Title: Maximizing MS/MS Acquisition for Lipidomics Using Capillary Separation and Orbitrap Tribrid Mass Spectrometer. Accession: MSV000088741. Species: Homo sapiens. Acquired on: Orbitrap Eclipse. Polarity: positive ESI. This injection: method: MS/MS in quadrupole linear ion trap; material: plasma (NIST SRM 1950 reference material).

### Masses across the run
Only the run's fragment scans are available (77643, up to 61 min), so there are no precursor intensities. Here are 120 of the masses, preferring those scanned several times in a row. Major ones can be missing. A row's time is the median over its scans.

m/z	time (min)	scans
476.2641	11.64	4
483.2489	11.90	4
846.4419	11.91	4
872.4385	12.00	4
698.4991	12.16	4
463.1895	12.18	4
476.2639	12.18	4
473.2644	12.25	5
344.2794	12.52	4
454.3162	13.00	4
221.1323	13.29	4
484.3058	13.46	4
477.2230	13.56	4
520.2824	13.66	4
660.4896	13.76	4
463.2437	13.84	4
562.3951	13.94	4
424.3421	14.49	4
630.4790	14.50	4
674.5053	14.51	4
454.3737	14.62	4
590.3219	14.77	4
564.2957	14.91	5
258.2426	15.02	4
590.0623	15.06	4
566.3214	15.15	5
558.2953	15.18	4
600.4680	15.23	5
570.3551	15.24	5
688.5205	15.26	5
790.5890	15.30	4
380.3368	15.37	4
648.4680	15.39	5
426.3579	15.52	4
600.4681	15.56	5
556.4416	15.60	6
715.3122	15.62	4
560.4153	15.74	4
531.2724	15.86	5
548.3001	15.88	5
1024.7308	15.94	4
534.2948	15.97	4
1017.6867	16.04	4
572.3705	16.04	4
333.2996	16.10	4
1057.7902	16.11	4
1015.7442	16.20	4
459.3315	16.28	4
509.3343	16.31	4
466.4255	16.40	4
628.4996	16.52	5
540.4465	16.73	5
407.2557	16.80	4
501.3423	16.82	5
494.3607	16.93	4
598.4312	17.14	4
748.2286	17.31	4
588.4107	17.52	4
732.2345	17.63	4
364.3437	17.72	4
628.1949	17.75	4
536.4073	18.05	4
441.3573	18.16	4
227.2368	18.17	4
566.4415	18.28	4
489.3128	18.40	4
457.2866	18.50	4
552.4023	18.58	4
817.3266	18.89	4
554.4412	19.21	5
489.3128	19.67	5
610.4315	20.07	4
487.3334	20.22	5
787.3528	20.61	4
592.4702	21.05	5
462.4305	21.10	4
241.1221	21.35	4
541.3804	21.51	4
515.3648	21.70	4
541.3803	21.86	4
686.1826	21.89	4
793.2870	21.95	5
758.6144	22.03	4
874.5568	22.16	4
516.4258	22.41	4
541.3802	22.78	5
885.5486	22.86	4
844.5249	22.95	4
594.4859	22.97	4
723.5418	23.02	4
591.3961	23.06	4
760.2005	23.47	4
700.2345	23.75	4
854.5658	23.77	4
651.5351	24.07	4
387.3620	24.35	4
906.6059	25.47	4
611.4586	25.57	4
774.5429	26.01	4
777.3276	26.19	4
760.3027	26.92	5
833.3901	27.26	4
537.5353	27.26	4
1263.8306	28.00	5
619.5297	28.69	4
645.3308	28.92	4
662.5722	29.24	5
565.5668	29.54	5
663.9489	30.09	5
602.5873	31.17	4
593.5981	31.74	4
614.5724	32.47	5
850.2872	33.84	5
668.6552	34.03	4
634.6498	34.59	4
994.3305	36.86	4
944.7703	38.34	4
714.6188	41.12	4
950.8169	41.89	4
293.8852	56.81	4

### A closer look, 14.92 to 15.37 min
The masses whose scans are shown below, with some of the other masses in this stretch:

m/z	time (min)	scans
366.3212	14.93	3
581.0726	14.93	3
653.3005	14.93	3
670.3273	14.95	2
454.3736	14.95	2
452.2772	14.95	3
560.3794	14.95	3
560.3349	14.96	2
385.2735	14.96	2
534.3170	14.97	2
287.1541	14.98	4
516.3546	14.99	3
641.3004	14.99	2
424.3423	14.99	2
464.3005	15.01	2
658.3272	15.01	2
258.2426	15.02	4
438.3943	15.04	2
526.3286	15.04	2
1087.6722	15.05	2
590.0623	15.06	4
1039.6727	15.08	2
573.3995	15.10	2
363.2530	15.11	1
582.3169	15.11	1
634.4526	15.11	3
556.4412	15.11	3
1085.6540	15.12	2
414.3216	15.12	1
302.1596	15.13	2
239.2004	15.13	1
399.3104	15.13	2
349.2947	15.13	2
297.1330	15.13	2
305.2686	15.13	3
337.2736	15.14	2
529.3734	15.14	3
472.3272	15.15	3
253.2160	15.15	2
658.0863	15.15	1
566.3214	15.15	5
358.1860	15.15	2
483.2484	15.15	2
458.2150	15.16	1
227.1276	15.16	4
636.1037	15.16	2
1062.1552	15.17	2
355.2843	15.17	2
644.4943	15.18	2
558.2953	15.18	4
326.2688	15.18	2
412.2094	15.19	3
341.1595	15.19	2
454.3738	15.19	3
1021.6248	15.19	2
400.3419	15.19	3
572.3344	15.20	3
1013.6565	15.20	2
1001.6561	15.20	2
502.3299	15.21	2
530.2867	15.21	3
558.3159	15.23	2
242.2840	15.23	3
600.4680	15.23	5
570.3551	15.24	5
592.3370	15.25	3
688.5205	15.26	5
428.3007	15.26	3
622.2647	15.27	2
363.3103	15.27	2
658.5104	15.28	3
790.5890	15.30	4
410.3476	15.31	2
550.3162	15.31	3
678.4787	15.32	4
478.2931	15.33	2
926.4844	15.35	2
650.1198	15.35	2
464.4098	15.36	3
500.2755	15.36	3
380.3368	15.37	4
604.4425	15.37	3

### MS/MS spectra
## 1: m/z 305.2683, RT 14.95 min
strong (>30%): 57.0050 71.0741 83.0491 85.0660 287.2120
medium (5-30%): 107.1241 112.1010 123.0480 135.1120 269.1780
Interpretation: No confident formula. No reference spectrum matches.

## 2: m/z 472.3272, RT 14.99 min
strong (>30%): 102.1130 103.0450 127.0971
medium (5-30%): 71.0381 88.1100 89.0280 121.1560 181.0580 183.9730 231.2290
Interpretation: Composition C25H46NO7+; not identified further. This scan alone may not settle the call. Much of the strong signal is not assigned to this ion.

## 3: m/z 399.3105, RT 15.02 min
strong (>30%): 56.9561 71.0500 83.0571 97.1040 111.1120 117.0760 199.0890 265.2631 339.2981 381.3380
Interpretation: Composition C23H43O5+; not identified further. This scan alone may not settle the call. Much of the strong signal is not assigned to this ion.

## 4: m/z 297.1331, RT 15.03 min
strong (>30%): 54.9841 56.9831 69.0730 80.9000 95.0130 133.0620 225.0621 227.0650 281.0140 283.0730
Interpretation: No confident formula. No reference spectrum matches.

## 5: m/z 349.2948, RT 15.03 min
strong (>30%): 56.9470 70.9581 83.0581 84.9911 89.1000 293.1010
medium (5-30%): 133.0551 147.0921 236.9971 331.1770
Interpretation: Composition C19H41O5+; not identified further. This scan alone may not settle the call. Much of the strong signal is not assigned to this ion.

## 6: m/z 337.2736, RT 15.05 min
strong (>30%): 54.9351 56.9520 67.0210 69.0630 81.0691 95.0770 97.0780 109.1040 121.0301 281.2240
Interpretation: Best ion formula, uncertain: C21H37O3+. Much of the strong signal is not assigned to this ion.

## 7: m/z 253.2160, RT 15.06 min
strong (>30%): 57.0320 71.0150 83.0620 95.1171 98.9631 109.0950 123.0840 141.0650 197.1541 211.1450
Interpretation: Best ion formula, uncertain: C16H29O2+. Much of the strong signal is not assigned to this ion.

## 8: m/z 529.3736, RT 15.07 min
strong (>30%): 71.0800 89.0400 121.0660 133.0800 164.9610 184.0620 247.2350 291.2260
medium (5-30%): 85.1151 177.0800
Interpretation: Composition C29H53O8+; not identified further. This scan alone may not settle the call. Much of the strong signal is not assigned to this ion.

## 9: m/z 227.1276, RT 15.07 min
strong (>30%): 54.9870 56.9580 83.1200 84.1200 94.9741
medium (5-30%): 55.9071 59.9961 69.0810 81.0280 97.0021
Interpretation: Composition C12H19O4+; not identified further. This scan alone may not settle the call. Much of the strong signal is not assigned to this ion.

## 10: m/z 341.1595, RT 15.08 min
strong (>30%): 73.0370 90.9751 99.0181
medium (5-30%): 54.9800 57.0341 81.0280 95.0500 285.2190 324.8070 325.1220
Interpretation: No confident formula. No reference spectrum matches.

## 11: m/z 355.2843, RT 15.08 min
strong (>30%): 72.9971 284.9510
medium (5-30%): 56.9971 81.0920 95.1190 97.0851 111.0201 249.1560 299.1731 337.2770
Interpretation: Best ion formula, uncertain: C21H39O4+. Much of the strong signal is not assigned to this ion.

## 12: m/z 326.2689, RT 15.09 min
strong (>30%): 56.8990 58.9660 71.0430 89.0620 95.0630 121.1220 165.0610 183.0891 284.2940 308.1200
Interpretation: No confident formula. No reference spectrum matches.

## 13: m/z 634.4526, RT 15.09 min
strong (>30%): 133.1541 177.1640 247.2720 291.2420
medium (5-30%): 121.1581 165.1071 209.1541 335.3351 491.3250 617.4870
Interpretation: Composition C33H64NO10+; not identified further. This scan alone may not settle the call. Much of the strong signal is not assigned to this ion.

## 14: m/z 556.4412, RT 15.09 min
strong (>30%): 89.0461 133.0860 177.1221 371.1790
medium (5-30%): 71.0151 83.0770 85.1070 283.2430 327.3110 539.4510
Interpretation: Best ion formula, uncertain: C28H62NO9+. (p = 0.90)

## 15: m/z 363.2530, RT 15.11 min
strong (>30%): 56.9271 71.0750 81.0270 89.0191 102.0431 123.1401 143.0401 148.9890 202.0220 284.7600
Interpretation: Best ion formula, uncertain: C22H35O4+. Much of the strong signal is not assigned to this ion.

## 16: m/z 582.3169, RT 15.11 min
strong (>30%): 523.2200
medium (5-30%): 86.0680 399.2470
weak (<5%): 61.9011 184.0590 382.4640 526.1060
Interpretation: Composition C28H50NNaO8P+; not identified further. Another ion of the same compound would help confirm this. Much of the strong signal is not assigned to this ion.

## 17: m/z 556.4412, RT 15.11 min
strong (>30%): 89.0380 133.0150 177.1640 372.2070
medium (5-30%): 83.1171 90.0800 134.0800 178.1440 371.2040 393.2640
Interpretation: Best ion formula, uncertain: C28H62NO9+. This scan alone may not settle the call.

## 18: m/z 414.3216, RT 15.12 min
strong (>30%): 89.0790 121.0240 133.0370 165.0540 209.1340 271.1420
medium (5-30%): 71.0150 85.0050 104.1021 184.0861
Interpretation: Composition C23H44NO5+; not identified further. This scan alone may not settle the call.

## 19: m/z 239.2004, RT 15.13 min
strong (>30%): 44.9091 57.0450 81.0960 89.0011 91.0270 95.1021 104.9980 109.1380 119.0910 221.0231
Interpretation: Best ion formula, uncertain: C15H27O2+. Much of the strong signal is not assigned to this ion.

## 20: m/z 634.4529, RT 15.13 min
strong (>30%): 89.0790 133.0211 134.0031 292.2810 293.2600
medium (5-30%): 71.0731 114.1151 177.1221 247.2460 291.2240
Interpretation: Composition C33H64NO10+; not identified further. This scan alone may not settle the call. Much of the strong signal is not assigned to this ion.

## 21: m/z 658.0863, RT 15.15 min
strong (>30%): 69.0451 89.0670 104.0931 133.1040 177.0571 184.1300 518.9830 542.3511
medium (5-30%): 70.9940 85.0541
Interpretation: No confident formula. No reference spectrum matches.

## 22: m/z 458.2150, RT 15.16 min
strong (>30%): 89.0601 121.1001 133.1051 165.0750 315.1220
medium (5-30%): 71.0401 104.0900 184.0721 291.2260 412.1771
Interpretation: No confident formula. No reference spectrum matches.

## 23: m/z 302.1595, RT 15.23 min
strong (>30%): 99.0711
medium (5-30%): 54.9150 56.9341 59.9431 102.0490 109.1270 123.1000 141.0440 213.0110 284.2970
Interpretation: Best ion formula, uncertain: C14H24NO6+. Another ion of the same compound would help confirm this. Much of the strong signal is not assigned to this ion.

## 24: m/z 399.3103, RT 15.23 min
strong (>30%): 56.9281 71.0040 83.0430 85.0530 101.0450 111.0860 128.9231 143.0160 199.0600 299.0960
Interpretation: Best ion formula, uncertain: C23H43O5+. This scan alone may not settle the call. Much of the strong signal is not assigned to this ion.

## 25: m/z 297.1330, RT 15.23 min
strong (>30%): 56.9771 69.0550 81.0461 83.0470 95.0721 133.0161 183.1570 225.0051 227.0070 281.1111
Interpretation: No confident formula. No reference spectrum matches.

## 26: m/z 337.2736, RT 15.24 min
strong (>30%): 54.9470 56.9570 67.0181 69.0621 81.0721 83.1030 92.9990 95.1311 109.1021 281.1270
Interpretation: Best ion formula, uncertain: C21H37O3+. Much of the strong signal is not assigned to this ion.

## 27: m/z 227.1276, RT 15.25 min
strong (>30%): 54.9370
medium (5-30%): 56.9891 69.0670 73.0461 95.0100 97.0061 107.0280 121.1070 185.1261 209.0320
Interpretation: Composition C12H19O4+; not identified further. This scan alone may not settle the call. Much of the strong signal is not assigned to this ion.

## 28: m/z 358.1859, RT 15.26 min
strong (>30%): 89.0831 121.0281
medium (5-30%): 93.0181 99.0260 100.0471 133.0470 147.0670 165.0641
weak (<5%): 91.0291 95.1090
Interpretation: Best ion formula, uncertain: C17H28NO7+. (p = 0.59)

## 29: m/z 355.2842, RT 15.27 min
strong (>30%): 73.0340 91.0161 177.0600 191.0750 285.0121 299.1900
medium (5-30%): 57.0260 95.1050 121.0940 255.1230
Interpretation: Best ion formula, uncertain: C21H39O4+. This scan alone may not settle the call. Much of the strong signal is not assigned to this ion.

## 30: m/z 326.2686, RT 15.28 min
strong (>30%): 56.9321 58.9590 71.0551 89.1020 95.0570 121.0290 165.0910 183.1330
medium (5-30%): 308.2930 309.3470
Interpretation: Composition C19H36NO3+; not identified further. This scan alone may not settle the call. Much of the strong signal is not assigned to this ion.

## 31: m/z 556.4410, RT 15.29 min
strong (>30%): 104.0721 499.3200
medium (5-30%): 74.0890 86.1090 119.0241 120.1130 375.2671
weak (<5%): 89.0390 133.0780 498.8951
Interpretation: Best ion formula, uncertain: C28H62NO9+. This scan alone may not settle the call. Much of the strong signal is not assigned to this ion.

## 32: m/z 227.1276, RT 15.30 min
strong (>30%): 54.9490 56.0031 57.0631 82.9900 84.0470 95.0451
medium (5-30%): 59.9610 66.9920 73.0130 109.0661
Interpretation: Composition C12H19O4+; not identified further. This scan alone may not settle the call. Much of the strong signal is not assigned to this ion.

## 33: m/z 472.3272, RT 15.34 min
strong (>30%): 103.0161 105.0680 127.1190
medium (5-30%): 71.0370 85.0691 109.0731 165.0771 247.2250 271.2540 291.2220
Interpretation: Composition C25H46NO7+; not identified further. This scan alone may not settle the call.

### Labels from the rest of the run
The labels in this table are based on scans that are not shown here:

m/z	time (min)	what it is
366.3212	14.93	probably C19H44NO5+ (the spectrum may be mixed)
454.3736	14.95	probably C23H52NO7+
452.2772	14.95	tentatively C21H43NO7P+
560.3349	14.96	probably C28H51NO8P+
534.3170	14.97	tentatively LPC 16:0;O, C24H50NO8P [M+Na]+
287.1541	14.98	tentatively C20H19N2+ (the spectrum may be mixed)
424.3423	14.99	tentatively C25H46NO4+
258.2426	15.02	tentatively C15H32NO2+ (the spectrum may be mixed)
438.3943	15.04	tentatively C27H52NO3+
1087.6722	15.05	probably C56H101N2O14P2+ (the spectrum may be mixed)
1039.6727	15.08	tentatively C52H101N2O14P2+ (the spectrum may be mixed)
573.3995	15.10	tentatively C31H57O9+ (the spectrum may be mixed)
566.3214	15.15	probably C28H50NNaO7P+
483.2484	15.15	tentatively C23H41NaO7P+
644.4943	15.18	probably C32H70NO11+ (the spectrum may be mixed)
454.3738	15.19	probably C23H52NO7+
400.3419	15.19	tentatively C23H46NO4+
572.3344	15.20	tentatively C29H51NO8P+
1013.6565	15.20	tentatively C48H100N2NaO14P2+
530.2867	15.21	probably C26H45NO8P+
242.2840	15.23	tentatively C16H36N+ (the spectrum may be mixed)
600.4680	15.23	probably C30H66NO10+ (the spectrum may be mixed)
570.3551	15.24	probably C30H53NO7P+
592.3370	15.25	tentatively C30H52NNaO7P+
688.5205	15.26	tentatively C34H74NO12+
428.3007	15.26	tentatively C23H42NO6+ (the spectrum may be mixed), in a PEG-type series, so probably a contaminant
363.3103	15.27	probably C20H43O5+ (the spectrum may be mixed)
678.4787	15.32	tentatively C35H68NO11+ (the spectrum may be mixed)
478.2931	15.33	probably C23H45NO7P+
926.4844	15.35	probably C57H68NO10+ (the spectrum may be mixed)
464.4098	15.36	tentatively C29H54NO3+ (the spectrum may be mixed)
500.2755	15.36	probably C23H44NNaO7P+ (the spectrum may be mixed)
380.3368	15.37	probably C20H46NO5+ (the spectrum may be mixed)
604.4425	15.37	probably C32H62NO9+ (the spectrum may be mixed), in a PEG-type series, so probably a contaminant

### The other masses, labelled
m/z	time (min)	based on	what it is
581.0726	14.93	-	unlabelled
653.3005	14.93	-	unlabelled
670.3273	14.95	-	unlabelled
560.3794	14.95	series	probably a PEG-type polymer or detergent, one of a series with steps of C2H4O
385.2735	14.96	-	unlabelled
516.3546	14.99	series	probably a PEG-type polymer or detergent, one of a series with steps of C2H4O
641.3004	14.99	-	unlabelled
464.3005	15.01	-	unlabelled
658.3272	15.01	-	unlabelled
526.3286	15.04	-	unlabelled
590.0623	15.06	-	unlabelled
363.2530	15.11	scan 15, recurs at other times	tentatively C22H35O4+ (the spectrum may be mixed) (perhaps background, or a peak's tail)
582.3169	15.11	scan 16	probably C28H50NNaO8P+ (the spectrum may be mixed)
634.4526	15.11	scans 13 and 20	probably C33H64NO10+ (the spectrum may be mixed)
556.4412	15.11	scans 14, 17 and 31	tentatively C28H62NO9+
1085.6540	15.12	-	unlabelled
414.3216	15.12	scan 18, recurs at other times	probably C23H44NO5+ (perhaps background, or a peak's tail)
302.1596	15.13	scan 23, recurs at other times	tentatively C14H24NO6+ (the spectrum may be mixed) (perhaps background, or a peak's tail)
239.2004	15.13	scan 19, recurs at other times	tentatively C15H27O2+ (the spectrum may be mixed) (perhaps background, or a peak's tail)
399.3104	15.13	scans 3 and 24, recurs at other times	probably C23H43O5+ (the spectrum may be mixed) (perhaps background, or a peak's tail)
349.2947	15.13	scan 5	probably C19H41O5+ (the spectrum may be mixed)
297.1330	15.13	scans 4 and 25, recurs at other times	unlabelled (perhaps background, or a peak's tail)
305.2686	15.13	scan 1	unlabelled
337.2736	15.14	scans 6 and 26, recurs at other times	tentatively C21H37O3+ (the spectrum may be mixed) (perhaps background, or a peak's tail)
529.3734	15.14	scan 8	probably C29H53O8+ (the spectrum may be mixed)
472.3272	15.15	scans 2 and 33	probably C25H46NO7+ (the spectrum may be mixed), in a PEG-type series, so probably a contaminant
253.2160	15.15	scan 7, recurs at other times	tentatively C16H29O2+ (the spectrum may be mixed) (perhaps background, or a peak's tail)
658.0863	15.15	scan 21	unlabelled
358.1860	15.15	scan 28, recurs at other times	tentatively C17H28NO7+ (perhaps background, or a peak's tail)
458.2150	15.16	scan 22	unlabelled
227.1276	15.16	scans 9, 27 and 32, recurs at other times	probably C12H19O4+ (the spectrum may be mixed) (perhaps background, or a peak's tail)
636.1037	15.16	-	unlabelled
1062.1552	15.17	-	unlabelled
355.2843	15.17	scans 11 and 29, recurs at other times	tentatively C21H39O4+ (the spectrum may be mixed) (perhaps background, or a peak's tail)
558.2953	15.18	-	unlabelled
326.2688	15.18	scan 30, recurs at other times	probably C19H36NO3+ (the spectrum may be mixed) (perhaps background, or a peak's tail)
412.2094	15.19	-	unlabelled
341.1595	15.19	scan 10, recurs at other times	unlabelled (perhaps background, or a peak's tail)
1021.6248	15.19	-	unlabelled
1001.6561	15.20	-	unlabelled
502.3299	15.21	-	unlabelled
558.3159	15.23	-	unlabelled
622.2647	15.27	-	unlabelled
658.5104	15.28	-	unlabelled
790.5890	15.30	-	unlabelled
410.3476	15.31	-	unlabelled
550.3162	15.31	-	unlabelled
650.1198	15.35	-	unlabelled